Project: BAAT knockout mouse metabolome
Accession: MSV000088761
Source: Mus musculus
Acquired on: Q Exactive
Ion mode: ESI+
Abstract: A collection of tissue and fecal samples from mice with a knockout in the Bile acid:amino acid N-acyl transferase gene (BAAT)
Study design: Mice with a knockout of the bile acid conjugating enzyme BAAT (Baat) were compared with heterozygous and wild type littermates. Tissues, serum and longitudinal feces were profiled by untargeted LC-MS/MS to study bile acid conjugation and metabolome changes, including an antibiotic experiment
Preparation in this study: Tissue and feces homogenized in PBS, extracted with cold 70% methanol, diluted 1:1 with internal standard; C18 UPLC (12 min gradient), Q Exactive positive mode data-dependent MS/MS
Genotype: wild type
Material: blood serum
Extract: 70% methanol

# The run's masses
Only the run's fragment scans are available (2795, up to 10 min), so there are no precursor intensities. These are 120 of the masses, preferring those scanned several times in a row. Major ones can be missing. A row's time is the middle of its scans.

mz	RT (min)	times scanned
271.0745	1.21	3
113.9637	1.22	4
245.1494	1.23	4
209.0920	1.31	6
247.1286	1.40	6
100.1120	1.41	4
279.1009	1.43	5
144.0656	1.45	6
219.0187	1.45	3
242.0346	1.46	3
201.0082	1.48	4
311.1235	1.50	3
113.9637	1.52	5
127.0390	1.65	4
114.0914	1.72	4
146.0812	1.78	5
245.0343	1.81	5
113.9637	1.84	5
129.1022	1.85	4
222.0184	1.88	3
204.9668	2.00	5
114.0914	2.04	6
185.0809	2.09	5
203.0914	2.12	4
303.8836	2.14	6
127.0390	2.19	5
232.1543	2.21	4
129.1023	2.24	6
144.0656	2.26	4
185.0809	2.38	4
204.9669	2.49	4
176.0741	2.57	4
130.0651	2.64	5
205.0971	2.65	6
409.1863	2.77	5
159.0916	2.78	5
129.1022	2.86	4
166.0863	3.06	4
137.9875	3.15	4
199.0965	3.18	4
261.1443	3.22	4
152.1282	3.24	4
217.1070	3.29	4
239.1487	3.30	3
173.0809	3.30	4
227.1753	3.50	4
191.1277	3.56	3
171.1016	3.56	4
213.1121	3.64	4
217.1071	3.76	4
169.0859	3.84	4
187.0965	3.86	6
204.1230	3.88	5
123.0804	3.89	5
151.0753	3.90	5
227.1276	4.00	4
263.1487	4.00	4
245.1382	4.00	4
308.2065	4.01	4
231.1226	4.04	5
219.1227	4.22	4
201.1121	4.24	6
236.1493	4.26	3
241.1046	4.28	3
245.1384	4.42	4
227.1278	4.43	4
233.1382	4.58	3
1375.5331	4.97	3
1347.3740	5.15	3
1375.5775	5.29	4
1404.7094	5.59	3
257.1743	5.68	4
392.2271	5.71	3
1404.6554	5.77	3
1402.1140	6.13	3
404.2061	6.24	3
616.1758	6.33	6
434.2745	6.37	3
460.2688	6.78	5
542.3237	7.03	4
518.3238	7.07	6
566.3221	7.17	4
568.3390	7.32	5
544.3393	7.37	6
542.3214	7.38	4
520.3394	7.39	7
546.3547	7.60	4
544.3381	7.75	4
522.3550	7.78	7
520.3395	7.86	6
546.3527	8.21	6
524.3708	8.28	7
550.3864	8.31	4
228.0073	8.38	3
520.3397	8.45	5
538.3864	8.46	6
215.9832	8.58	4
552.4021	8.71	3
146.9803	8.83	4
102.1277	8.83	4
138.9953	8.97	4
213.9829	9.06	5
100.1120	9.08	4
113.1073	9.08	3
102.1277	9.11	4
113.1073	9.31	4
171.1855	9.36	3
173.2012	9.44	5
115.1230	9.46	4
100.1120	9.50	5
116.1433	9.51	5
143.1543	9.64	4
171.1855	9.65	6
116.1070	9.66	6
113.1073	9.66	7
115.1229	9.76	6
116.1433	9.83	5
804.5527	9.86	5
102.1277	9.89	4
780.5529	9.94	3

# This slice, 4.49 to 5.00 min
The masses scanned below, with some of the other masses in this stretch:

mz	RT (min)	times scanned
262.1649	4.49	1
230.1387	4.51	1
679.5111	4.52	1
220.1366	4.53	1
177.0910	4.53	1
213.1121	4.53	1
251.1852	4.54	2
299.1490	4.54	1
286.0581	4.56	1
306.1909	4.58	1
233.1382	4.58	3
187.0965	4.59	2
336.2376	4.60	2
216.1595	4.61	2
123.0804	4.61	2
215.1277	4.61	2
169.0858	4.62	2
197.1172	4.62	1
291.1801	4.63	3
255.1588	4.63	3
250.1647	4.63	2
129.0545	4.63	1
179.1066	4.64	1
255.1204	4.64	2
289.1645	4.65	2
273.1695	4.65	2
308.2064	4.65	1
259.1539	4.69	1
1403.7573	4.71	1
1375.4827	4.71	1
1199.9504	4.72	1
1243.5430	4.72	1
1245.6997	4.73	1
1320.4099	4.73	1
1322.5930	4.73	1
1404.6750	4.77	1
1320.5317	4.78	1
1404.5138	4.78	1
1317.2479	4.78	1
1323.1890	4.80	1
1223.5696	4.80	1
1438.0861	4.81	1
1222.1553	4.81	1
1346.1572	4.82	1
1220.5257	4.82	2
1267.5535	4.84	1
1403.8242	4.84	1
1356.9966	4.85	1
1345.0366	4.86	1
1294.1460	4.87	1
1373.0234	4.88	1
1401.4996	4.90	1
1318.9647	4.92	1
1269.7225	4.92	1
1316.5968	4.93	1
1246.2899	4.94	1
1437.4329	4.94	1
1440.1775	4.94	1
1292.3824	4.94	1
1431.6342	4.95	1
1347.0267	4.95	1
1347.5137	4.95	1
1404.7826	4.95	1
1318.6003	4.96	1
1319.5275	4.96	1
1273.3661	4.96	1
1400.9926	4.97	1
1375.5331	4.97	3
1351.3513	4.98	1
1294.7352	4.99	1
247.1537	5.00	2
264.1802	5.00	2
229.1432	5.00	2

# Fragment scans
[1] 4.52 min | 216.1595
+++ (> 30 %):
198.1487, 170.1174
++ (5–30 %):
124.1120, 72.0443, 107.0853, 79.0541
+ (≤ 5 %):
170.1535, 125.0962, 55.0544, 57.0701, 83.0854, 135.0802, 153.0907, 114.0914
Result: Ion C11H22NO3+, likely [M+H]+ of C11H21NO3; structure open. Estimated probability 0.93.
Candidates for C11H21NO3 [M+H]+, with the chance of each:
  9-(ethylamino)-9-oxononanoic acid, CCNC(=O)CCCCCCCC(=O)O (in silico): 8%
  CN(C)C(=O)CCCCCCCC(=O)O (in silico): 4%
  none of these: 88%

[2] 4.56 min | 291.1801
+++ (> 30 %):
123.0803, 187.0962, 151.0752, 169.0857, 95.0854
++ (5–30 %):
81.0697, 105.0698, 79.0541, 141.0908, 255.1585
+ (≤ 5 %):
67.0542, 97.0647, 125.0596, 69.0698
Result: Ion C14H27O6+, likely [M+H]+ of C14H26O6; structure open. Estimated probability 0.99.

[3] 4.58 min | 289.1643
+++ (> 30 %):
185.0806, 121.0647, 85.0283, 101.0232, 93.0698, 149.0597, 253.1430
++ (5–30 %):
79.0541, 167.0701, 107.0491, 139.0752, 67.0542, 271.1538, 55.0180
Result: Ion C14H25O6+, likely [M+H]+ of C14H24O6; structure open. Estimated probability 0.73.

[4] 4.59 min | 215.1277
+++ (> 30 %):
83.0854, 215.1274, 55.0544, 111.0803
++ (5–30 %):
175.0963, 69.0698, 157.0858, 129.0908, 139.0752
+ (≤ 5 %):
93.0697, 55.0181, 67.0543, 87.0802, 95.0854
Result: Composition C11H19O4+; not identified further. Estimated probability 1.00.

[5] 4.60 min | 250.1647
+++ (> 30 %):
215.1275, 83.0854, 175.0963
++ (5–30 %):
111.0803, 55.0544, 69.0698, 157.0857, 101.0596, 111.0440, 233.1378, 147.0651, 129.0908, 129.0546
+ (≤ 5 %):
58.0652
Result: Composition C11H24NO5+; not identified further. Estimated probability 1.00.

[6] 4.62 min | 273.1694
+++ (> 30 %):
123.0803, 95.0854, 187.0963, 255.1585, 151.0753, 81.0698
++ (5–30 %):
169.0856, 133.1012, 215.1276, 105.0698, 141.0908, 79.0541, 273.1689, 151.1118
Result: Appears at about the same time as scan 2, and together they fit one molecule, C14H26O6, as [M+H]+ there and [M+H-H2O]+ here. The ion is then C14H25O5+.

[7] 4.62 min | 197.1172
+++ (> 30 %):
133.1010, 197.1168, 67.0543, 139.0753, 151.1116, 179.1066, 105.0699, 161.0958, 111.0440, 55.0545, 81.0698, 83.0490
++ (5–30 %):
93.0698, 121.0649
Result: Composition C11H17O3+; not identified further. Estimated probability 0.99.

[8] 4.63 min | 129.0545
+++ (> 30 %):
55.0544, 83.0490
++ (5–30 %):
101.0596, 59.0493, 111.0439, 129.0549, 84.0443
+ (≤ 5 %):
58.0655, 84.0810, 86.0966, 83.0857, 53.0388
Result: Composition C6H9O3+; not identified further. May be an in-source fragment. Estimated probability 1.00.

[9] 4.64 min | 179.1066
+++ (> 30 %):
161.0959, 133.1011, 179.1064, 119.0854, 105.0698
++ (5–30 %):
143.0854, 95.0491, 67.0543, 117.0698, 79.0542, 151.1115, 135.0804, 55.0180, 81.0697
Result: Composition C11H15O2+; not identified further. Estimated probability 0.99.

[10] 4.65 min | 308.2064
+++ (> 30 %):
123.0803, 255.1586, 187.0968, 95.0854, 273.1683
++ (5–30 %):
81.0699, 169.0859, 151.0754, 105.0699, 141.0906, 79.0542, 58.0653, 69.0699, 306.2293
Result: Elutes with scan 2, and the two masses fit one molecule, C14H26O6, as [M+H]+ there and [M+NH4]+ here. The ion is then C14H30NO6+.

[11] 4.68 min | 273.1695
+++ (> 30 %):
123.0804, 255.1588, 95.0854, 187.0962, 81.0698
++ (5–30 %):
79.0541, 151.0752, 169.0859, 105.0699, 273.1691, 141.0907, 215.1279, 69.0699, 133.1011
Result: Elutes with scan 2, and the two masses fit one molecule, C14H26O6, as [M+H]+ there and [M+H-H2O]+ here. The ion is then C14H25O5+.

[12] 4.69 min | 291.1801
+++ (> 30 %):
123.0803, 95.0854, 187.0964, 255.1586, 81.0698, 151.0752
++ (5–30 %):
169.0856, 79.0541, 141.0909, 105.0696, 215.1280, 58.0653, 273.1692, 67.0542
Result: Ion C14H27O6+, likely [M+H]+ of C14H26O6; structure open. Estimated probability 0.96.

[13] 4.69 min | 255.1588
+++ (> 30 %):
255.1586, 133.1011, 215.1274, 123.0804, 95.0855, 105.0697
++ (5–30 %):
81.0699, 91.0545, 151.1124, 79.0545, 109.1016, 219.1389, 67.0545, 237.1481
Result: Elutes with scan 2, and the two masses fit one molecule, C14H26O6, as [M+H]+ there and [M+H-2H2O]+ here. The ion is then C14H23O4+.

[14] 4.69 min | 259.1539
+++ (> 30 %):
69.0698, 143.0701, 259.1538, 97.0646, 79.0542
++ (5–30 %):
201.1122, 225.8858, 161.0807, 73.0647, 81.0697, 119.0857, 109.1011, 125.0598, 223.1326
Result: Ion formula probably C13H23O5+. Estimated probability 0.53.

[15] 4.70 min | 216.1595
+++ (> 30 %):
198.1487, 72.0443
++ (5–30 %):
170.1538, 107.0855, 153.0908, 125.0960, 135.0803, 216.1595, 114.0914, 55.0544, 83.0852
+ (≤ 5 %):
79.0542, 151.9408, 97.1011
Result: Ion C11H22NO3+, likely [M+H]+ of C11H21NO3; structure open. Estimated probability 1.00.
Candidates for C11H21NO3 [M+H]+, with the chance of each:
  CN(C)C(=O)CCCCCCCC(=O)O (in silico): 22%
  none of these: 78%

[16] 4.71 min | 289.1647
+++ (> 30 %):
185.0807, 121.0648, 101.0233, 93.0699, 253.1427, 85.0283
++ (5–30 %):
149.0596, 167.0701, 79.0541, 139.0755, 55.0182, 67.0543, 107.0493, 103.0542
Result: Ion C14H25O6+, likely [M+H]+ of C14H24O6; structure open. Estimated probability 0.73.

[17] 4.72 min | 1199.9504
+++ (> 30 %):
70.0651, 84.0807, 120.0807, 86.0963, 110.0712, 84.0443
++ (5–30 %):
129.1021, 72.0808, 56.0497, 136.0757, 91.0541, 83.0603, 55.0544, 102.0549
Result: Low-mass fragments fit 120.0807 C8H10N+, 110.0712 C5H8N3+, 86.0963 C5H12N+, 84.0807 C5H10N+, 70.0651 C4H8N+. Possible markers: 120.0807 (phenylalanine immonium), 110.0712 (histidine immonium), 86.0963 (leucine or isoleucine immonium).

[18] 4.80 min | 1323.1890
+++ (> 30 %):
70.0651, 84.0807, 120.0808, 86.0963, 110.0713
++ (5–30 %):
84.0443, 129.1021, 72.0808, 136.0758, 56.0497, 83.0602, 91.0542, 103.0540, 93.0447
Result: Low-mass fragments fit 120.0808 C8H10N+, 110.0713 C5H8N3+, 86.0963 C5H12N+, 84.0807 C5H10N+, 70.0651 C4H8N+. Possible markers: 120.0808 (phenylalanine immonium), 110.0713 (histidine immonium), 86.0963 (leucine or isoleucine immonium).

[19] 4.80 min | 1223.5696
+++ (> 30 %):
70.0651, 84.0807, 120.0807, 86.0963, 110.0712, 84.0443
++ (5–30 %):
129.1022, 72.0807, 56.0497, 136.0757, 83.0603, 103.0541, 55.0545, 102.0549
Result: Low-mass fragments fit 120.0807 C8H10N+, 110.0712 C5H8N3+, 86.0963 C5H12N+, 84.0807 C5H10N+, 70.0651 C4H8N+. Possible markers: 120.0807 (phenylalanine immonium), 110.0712 (histidine immonium), 86.0963 (leucine or isoleucine immonium).

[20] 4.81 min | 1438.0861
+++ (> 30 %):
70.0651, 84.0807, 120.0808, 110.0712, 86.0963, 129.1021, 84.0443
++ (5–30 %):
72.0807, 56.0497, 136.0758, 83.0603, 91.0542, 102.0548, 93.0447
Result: Low-mass fragments fit 120.0808 C8H10N+, 110.0712 C5H8N3+, 86.0963 C5H12N+, 84.0807 C5H10N+, 70.0651 C4H8N+. Possible markers: 120.0808 (phenylalanine immonium), 110.0712 (histidine immonium), 86.0963 (leucine or isoleucine immonium).

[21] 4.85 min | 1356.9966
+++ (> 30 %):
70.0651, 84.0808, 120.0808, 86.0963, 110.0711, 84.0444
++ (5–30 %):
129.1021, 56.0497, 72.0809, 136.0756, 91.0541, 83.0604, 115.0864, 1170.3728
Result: Low-mass fragments fit 120.0808 C8H10N+, 110.0711 C5H8N3+, 86.0963 C5H12N+, 84.0808 C5H10N+, 70.0651 C4H8N+. Possible markers: 120.0808 (phenylalanine immonium), 110.0711 (histidine immonium), 86.0963 (leucine or isoleucine immonium).

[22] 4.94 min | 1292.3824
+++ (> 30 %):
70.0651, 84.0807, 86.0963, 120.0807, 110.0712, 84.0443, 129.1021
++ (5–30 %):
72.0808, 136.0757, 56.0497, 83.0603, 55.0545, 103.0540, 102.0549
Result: Low-mass fragments fit 120.0807 C8H10N+, 110.0712 C5H8N3+, 86.0963 C5H12N+, 84.0807 C5H10N+, 70.0651 C4H8N+. Possible markers: 120.0807 (phenylalanine immonium), 110.0712 (histidine immonium), 86.0963 (leucine or isoleucine immonium).

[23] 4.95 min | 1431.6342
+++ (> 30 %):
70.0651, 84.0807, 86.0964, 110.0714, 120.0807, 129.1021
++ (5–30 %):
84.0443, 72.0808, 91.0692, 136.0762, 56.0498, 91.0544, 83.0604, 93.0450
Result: Low-mass fragments fit 120.0807 C8H10N+, 110.0714 C5H8N3+, 86.0964 C5H12N+, 84.0807 C5H10N+, 70.0651 C4H8N+. Possible markers: 120.0807 (phenylalanine immonium), 110.0714 (histidine immonium), 86.0964 (leucine or isoleucine immonium).

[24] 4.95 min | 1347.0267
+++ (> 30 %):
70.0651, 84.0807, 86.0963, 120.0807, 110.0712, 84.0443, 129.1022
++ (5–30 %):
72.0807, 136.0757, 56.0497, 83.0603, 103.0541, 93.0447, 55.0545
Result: Low-mass fragments fit 120.0807 C8H10N+, 110.0712 C5H8N3+, 86.0963 C5H12N+, 84.0807 C5H10N+, 70.0651 C4H8N+. Possible markers: 120.0807 (phenylalanine immonium), 110.0712 (histidine immonium), 86.0963 (leucine or isoleucine immonium).

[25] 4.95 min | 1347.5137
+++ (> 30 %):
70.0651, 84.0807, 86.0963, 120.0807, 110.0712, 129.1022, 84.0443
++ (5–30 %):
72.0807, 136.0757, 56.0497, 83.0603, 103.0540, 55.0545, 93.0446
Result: Low-mass fragments fit 120.0807 C8H10N+, 110.0712 C5H8N3+, 86.0963 C5H12N+, 84.0807 C5H10N+, 70.0651 C4H8N+. Possible markers: 120.0807 (phenylalanine immonium), 110.0712 (histidine immonium), 86.0963 (leucine or isoleucine immonium).

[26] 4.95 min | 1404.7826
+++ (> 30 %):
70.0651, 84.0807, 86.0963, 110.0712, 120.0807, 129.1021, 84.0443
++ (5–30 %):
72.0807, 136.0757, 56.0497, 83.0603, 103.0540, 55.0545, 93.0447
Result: Low-mass fragments fit 120.0807 C8H10N+, 110.0712 C5H8N3+, 86.0963 C5H12N+, 84.0807 C5H10N+, 70.0651 C4H8N+. Possible markers: 120.0807 (phenylalanine immonium), 110.0712 (histidine immonium), 86.0963 (leucine or isoleucine immonium).

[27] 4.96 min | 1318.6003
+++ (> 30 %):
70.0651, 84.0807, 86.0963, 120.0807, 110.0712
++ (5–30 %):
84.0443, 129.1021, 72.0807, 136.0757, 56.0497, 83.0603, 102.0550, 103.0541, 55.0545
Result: Low-mass fragments fit 120.0807 C8H10N+, 110.0712 C5H8N3+, 86.0963 C5H12N+, 84.0807 C5H10N+, 70.0651 C4H8N+. Possible markers: 120.0807 (phenylalanine immonium), 110.0712 (histidine immonium), 86.0963 (leucine or isoleucine immonium).

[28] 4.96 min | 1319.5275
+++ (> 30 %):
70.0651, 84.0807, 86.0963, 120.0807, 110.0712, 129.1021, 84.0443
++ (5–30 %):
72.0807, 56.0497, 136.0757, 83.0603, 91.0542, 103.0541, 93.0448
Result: Ion formula probably C70H80N4NaO20+. This ion alone may not settle the call. Estimated probability 0.77.

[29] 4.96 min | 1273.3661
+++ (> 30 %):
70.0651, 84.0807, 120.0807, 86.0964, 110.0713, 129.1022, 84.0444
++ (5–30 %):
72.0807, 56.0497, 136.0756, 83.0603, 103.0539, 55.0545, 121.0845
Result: Low-mass fragments fit 120.0807 C8H10N+, 110.0713 C5H8N3+, 86.0964 C5H12N+, 84.0807 C5H10N+, 70.0651 C4H8N+. Possible markers: 120.0807 (phenylalanine immonium), 110.0713 (histidine immonium), 86.0964 (leucine or isoleucine immonium).

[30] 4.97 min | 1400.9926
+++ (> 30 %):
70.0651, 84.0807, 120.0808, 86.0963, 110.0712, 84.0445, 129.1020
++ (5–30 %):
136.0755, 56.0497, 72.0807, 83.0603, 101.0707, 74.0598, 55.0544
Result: Low-mass fragments fit 120.0808 C8H10N+, 110.0712 C5H8N3+, 86.0963 C5H12N+, 84.0807 C5H10N+, 70.0651 C4H8N+. Possible markers: 120.0808 (phenylalanine immonium), 110.0712 (histidine immonium), 86.0963 (leucine or isoleucine immonium).

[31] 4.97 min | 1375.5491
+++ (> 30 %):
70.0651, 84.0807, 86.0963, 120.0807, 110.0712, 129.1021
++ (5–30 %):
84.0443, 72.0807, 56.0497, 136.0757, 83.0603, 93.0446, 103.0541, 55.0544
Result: Low-mass fragments fit 120.0807 C8H10N+, 110.0712 C5H8N3+, 86.0963 C5H12N+, 84.0807 C5H10N+, 70.0651 C4H8N+. Possible markers: 120.0807 (phenylalanine immonium), 110.0712 (histidine immonium), 86.0963 (leucine or isoleucine immonium).

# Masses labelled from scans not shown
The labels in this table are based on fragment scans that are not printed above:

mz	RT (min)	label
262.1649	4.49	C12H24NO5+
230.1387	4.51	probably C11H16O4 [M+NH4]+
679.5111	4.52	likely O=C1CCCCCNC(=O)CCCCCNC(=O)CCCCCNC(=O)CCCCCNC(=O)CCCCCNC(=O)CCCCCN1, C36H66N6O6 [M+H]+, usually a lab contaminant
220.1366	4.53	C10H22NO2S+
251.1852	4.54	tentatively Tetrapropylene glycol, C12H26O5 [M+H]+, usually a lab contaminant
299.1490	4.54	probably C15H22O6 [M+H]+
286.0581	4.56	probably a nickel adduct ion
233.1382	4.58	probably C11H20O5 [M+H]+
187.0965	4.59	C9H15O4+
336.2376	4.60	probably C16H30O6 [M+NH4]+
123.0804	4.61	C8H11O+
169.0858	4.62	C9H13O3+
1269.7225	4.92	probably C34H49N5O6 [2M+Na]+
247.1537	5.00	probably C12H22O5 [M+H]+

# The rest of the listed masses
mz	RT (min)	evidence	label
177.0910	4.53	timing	probably [M+H-2H2O]+ of the molecule that gives 230.1387 (C11H16O4)
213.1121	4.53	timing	probably [M+H]+ of the molecule that gives 230.1387 (C11H16O4)
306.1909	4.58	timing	probably [M+NH4]+ of the molecule that gives 289.1645 (C14H24O6)
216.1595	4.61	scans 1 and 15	probably C11H21NO3 [M+H]+
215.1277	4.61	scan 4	C11H19O4+
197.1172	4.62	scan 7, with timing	probably [M+H-2H2O]+ of the molecule that gives 233.1382 (C11H20O5)
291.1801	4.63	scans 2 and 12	probably C14H26O6 [M+H]+
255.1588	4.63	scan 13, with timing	probably [M+H-2H2O]+ of the molecule that gives 291.1801 (C14H26O6)
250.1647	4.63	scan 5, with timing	probably [M+NH4]+ of the molecule that gives 233.1382 (C11H20O5)
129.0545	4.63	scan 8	C6H9O3+
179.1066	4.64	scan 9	C11H15O2+
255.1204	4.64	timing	probably [M+Na]+ of the molecule that gives 233.1382 (C11H20O5)
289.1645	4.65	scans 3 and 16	probably C14H24O6 [M+H]+
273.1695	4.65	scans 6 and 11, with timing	probably [M+H-H2O]+ of the molecule that gives 291.1801 (C14H26O6)
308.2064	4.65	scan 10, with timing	probably [M+NH4]+ of the molecule that gives 291.1801 (C14H26O6)
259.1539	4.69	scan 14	tentatively C13H23O5+
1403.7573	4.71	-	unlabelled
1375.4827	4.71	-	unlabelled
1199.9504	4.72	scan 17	unlabelled
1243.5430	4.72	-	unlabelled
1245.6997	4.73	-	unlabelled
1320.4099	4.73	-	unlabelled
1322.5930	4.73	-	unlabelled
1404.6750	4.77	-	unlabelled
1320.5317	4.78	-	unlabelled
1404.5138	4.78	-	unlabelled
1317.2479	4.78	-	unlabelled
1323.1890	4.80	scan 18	unlabelled
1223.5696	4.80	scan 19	unlabelled
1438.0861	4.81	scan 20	unlabelled
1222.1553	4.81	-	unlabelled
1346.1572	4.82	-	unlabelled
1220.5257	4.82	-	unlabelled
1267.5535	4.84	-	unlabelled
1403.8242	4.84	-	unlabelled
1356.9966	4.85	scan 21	unlabelled
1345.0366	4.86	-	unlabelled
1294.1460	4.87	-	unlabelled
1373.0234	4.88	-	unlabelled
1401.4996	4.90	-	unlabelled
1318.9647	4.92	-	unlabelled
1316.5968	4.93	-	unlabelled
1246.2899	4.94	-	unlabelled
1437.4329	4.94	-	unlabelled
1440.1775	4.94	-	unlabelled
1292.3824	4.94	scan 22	unlabelled
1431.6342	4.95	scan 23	unlabelled
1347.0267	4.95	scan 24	unlabelled
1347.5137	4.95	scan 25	unlabelled
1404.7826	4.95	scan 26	unlabelled
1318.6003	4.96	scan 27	unlabelled
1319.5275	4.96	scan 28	tentatively C70H80N4NaO20+
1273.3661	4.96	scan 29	unlabelled
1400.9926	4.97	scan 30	unlabelled
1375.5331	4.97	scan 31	unlabelled
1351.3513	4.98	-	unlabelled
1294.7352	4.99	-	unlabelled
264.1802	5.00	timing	probably [M+NH4]+ of the molecule that gives 247.1537 (C12H22O5)
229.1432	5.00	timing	probably [M+H-H2O]+ of the molecule that gives 247.1537 (C12H22O5)

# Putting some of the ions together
- At 4.51 min, 3 masses probably come from one molecule, C11H16O4: 230.1387 [M+NH4]+, 213.1121 [M+H]+ and 177.0910 [M+H-2H2O]+.
- At 4.58 min, 4 masses probably come from one molecule, C11H20O5: 233.1382 [M+H]+, 255.1204 [M+Na]+, 250.1647 [M+NH4]+ and 197.1172 [M+H-2H2O]+.
- At 4.63 min, 4 masses probably come from one molecule, C14H26O6: 291.1801 [M+H]+, 308.2064 [M+NH4]+, 273.1695 [M+H-H2O]+ and 255.1588 [M+H-2H2O]+.
- At 4.65 min, 2 masses probably come from one molecule, C14H24O6: 289.1645 [M+H]+ and 306.1909 [M+NH4]+.
- At 5.00 min, 3 masses probably come from one molecule, C12H22O5: 247.1537 [M+H]+, 264.1802 [M+NH4]+ and 229.1432 [M+H-H2O]+.